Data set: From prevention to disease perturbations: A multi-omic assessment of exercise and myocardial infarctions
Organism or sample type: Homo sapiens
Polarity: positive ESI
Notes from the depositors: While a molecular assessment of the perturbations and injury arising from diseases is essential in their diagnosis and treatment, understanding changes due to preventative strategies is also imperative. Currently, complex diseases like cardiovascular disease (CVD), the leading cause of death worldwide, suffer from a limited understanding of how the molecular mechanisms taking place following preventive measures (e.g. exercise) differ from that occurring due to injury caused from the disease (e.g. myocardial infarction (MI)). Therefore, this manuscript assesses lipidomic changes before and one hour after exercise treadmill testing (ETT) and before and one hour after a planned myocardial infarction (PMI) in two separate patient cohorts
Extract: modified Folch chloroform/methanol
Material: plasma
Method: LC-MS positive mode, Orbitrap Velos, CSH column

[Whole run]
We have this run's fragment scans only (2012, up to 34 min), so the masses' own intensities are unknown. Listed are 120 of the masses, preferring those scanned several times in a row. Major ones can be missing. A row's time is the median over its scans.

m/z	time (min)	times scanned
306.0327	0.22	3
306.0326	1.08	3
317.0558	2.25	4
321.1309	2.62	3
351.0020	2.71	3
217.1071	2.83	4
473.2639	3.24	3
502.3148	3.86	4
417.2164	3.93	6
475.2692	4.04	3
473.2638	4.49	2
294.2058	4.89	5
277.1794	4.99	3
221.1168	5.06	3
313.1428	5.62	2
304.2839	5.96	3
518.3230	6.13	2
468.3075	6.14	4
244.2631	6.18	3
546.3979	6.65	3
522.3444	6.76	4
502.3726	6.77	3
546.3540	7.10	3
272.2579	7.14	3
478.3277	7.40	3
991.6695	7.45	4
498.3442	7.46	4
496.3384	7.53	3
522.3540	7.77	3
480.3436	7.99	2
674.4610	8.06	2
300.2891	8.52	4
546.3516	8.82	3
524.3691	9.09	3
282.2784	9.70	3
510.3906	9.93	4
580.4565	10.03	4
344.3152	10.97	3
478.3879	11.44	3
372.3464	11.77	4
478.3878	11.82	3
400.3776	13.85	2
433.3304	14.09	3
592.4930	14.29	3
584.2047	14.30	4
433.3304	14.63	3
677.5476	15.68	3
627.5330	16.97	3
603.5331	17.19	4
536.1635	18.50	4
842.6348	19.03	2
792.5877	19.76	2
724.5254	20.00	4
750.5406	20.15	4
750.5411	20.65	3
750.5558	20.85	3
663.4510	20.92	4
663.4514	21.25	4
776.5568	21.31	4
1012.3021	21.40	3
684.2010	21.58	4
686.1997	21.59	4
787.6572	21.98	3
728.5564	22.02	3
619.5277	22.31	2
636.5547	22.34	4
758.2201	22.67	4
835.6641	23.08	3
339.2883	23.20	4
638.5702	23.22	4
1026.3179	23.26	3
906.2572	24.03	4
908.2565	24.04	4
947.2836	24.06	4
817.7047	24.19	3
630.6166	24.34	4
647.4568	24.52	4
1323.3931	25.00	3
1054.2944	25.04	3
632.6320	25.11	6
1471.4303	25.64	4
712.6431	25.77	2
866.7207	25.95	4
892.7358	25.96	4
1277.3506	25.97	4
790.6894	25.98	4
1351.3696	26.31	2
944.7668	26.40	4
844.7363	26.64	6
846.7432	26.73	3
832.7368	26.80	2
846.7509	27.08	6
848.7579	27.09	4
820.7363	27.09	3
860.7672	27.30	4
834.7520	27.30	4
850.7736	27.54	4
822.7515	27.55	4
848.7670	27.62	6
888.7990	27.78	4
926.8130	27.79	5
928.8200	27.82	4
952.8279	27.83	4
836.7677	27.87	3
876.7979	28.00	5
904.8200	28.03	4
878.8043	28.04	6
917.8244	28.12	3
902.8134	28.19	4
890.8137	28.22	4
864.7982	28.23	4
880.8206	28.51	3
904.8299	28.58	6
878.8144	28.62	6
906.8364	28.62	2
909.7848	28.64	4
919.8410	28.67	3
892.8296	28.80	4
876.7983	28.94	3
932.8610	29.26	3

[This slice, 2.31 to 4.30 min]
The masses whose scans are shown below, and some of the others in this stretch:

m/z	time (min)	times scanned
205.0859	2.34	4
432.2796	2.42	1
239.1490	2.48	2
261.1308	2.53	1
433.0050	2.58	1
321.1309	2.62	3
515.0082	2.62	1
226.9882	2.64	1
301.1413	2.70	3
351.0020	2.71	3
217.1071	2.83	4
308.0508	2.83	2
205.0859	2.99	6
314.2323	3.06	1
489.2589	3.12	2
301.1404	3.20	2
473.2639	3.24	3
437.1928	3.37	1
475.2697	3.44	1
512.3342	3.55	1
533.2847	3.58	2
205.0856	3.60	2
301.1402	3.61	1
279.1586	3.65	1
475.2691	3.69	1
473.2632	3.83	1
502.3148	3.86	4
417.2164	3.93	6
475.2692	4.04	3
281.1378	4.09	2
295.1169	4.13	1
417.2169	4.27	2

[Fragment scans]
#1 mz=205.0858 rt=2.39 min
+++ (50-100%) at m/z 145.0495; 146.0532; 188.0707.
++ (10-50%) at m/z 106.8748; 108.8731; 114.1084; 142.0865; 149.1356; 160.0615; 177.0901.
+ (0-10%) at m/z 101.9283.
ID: Best ion formula, uncertain: C12H13O3+. This scan alone may not settle the call.

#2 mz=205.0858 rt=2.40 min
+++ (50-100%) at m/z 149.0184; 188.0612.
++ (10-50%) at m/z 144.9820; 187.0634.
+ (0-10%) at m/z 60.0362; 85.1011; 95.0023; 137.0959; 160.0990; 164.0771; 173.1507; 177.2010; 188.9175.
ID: Best ion formula, uncertain: C12H13O3+. This scan alone may not settle the call. Some main peaks are unassigned, so the spectrum may be mixed.

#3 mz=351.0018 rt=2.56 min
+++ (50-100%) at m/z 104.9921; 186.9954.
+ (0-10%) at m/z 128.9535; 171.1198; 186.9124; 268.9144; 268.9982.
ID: Likely salt cluster ion: C8H12O8Na5+. (p = 0.97)

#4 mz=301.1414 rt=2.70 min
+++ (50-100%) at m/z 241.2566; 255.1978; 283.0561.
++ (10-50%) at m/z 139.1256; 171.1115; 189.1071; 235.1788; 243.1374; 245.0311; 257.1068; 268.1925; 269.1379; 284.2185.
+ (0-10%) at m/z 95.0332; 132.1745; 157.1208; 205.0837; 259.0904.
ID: Best ion formula, uncertain: C16H22NaO4+. This ion alone may not settle the call. Some main peaks are unassigned, so the spectrum may be mixed.

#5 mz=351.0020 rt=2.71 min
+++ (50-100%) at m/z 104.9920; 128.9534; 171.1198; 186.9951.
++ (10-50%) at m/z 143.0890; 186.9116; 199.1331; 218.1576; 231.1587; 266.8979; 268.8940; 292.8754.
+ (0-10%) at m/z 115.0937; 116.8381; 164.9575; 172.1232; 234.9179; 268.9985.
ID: Likely salt cluster ion: C8H12O8Na5+. This scan alone may not settle the call. (p = 0.85)

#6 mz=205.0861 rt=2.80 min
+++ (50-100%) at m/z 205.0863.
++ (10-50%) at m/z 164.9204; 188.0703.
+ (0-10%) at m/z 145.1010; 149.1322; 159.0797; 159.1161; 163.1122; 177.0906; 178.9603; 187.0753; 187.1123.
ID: Best ion formula, uncertain: C12H13O3+. This scan alone may not settle the call.

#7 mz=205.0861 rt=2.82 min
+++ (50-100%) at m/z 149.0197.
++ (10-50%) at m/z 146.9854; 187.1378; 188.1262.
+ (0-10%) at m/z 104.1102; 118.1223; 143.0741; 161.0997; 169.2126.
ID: Best ion formula, uncertain: C12H13O3+. This scan alone may not settle the call. Some main peaks are unassigned, so the spectrum may be mixed.

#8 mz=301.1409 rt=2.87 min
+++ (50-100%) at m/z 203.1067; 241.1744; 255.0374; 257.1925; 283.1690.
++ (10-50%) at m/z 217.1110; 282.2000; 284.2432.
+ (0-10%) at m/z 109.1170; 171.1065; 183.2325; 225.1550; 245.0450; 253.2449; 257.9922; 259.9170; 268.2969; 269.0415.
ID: Ion formula C16H22NaO4+; adduct and structure open. This ion alone may not settle the call.

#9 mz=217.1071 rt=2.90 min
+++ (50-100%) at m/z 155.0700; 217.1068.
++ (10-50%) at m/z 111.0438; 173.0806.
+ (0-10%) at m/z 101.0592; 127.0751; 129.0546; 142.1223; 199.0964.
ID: Losses from the precursor: H2O to 199.0964. Candidate ion formulas, none certain: C10H17O5+, score 0.89. The first would be C10H16O5 as [M+H]+. Under C10H17O5+: assigned product ions: 199.0964 C10H15O4+, 173.0806 C8H13O4+, 155.0700 C8H11O3+, 111.0438 C6H7O2+. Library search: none.

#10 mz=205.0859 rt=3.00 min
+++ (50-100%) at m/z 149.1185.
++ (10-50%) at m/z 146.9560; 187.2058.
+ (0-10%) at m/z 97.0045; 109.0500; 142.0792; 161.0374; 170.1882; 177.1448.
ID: Best ion formula, uncertain: C12H13O3+. This scan alone may not settle the call. Some main peaks are unassigned, so the spectrum may be mixed.

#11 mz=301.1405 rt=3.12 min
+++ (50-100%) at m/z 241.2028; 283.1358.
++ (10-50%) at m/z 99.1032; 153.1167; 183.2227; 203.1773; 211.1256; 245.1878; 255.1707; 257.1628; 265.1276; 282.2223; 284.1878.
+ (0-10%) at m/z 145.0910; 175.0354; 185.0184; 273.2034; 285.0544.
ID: Ion formula C16H22NaO4+; adduct and structure open. This ion alone may not settle the call.

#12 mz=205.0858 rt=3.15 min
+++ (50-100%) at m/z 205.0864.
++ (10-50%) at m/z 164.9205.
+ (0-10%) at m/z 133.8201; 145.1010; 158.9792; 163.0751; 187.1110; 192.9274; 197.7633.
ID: Best ion formula, uncertain: C12H13O3+. This scan alone may not settle the call.

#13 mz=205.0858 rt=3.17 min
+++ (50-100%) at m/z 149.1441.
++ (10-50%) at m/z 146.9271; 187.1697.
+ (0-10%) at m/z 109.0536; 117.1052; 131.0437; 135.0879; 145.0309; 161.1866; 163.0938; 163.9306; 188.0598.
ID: Best ion formula, uncertain: C12H13O3+. This scan alone may not settle the call. Some main peaks are unassigned, so the spectrum may be mixed.

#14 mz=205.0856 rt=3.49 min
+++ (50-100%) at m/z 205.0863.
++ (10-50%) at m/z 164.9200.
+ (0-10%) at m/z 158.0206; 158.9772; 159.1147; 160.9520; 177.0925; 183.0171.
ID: Best ion formula, uncertain: C12H13O3+. This scan alone may not settle the call.

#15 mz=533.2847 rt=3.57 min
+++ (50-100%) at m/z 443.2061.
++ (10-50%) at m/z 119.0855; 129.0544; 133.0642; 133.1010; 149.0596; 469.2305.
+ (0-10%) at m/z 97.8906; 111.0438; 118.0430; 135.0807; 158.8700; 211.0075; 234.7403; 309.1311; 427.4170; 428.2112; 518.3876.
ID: By mass alone: 135.0807 C9H11O+, 133.1010 C10H13+, 129.0544 C6H9O3+, 119.0855 C9H11+, 111.0438 C6H7O2+. Formula: undetermined. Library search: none.

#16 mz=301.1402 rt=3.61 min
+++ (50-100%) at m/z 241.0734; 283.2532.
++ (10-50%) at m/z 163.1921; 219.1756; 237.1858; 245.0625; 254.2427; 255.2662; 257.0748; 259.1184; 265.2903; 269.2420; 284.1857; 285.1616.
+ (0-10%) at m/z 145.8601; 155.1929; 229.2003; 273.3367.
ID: Ion formula C16H22NaO4+; adduct and structure open. This ion alone may not settle the call.

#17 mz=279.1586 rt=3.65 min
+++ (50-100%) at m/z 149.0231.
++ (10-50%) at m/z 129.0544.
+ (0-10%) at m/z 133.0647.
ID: Ion C16H23O4+, likely [M+H]+ of C16H22O4; structure open. (p = 0.87). Likely class: Benzene and substituted derivatives.
Possible structures for C16H22O4 [M+H]+ (probability): Diisobutyl phthalate, CC(C)COC(=O)c1ccccc1C(=O)OCC(C)C, p=0.27; Dibutyl phthalate, CCCCOC(=O)c1ccccc1C(=O)OCCCC, p=0.05; Octyl hydrogen phthalate, CCCCCCCCOC(=O)c1ccccc1C(=O)O, p=0.04; something else, p=0.64
Annotated peaks: 129.0544 = C6H9O3+ (loss of C10H14O); 133.0647 = C9H9O+ (loss of C7H14O3); 149.0231 = C8H5O3+ (loss of C8H18O)

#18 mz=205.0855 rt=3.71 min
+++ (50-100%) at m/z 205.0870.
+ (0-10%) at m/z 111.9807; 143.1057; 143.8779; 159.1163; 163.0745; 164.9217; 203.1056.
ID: Best ion formula, uncertain: C12H13O3+. This scan alone may not settle the call.

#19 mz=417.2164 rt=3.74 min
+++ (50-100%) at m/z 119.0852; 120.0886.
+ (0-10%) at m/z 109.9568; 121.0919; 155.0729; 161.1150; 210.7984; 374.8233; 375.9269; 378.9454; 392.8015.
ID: By mass alone: 119.0852 C9H11+. Candidate ion formulas, none certain: C26H29N2O3+, score 0.51. The first would be C26H28N2O3 as [M+H]+. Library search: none.

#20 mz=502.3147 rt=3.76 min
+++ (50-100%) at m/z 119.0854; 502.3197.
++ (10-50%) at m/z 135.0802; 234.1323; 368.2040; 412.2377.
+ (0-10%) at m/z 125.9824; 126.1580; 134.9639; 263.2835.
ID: By mass alone: 135.0802 C9H11O+, 119.0854 C9H11+. Formula: undetermined. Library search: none.

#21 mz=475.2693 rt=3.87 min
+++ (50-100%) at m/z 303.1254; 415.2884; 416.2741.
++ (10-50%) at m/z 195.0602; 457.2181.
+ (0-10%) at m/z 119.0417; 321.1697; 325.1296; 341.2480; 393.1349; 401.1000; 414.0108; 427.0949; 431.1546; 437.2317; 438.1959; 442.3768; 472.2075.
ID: Best ion formula, uncertain: C28H35N4O3+. This scan alone may not settle the call.

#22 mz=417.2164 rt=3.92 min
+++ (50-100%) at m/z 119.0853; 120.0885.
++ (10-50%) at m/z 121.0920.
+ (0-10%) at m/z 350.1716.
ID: By mass alone: 119.0853 C9H11+. Candidate ion formulas, none certain: C26H29N2O3+, score 0.68. The first would be C26H28N2O3 as [M+H]+. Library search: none.

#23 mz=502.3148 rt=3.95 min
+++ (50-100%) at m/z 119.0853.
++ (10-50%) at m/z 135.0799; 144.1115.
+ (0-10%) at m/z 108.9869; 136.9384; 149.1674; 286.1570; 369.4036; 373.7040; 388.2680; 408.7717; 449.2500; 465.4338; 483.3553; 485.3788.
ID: By mass alone: 119.0853 C9H11+. Candidate ion formulas, none certain: C29H44NO6+, score 0.25. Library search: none.

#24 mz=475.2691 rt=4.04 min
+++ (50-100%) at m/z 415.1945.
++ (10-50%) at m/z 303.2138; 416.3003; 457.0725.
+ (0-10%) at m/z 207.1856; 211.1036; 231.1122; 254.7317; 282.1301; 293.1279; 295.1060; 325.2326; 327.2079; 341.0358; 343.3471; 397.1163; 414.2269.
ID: Best ion formula, uncertain: C28H35N4O3+. This scan alone may not settle the call. Some main peaks are unassigned, so the spectrum may be mixed.

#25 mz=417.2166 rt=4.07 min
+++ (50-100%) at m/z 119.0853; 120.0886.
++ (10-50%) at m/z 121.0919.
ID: By mass alone: 119.0853 C9H11+. Candidate ion formulas, none certain: C26H29N2O3+, score 0.64. The first would be C26H28N2O3 as [M+H]+. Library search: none.

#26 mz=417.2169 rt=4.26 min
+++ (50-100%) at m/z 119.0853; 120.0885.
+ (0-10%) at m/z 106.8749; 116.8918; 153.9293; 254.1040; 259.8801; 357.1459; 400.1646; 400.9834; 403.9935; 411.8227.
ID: By mass alone: 119.0853 C9H11+. Candidate ion formulas, none certain: C26H29N2O3+, score 0.23. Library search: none.

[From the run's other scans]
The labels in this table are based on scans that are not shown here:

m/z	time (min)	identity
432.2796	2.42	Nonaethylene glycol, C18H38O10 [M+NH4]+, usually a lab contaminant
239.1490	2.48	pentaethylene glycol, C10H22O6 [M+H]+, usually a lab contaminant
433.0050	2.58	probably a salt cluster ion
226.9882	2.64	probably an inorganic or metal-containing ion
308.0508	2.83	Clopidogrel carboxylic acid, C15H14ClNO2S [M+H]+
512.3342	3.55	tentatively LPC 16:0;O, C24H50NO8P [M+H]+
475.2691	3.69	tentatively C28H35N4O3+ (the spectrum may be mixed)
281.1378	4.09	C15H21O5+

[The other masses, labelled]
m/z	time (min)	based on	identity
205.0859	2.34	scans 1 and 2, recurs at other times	tentatively C12H13O3+ (perhaps background, or a peak's tail)
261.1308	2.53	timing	probably [M+Na]+ of the molecule that gives 239.1490 (pentaethylene glycol), usually a lab contaminant
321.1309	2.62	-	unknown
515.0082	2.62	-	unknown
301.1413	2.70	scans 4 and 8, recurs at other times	tentatively C16H22NaO4+ (the spectrum may be mixed) (perhaps background, or a peak's tail)
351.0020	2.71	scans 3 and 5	probably a salt cluster ion
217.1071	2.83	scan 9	unknown
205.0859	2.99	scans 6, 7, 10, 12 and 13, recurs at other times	tentatively C12H13O3+ (perhaps background, or a peak's tail)
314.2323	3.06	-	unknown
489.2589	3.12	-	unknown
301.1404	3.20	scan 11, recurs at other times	probably C16H22NaO4+ (perhaps background, or a peak's tail)
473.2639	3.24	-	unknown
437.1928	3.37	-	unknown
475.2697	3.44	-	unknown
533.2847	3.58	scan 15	unknown
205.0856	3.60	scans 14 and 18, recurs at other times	tentatively C12H13O3+ (perhaps background, or a peak's tail)
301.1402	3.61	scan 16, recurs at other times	probably C16H22NaO4+ (perhaps background, or a peak's tail)
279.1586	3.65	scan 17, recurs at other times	probably C16H22O4 [M+H]+ (perhaps background, or a peak's tail)
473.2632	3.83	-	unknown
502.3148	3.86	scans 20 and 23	unknown
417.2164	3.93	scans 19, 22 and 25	unknown
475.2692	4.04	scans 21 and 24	tentatively C28H35N4O3+
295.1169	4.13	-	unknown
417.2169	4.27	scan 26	unknown

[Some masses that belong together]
- At 2.48 min, 2 masses probably come from one molecule, pentaethylene glycol (C10H22O6), usually a lab contaminant: 239.1490 [M+H]+ and 261.1308 [M+Na]+.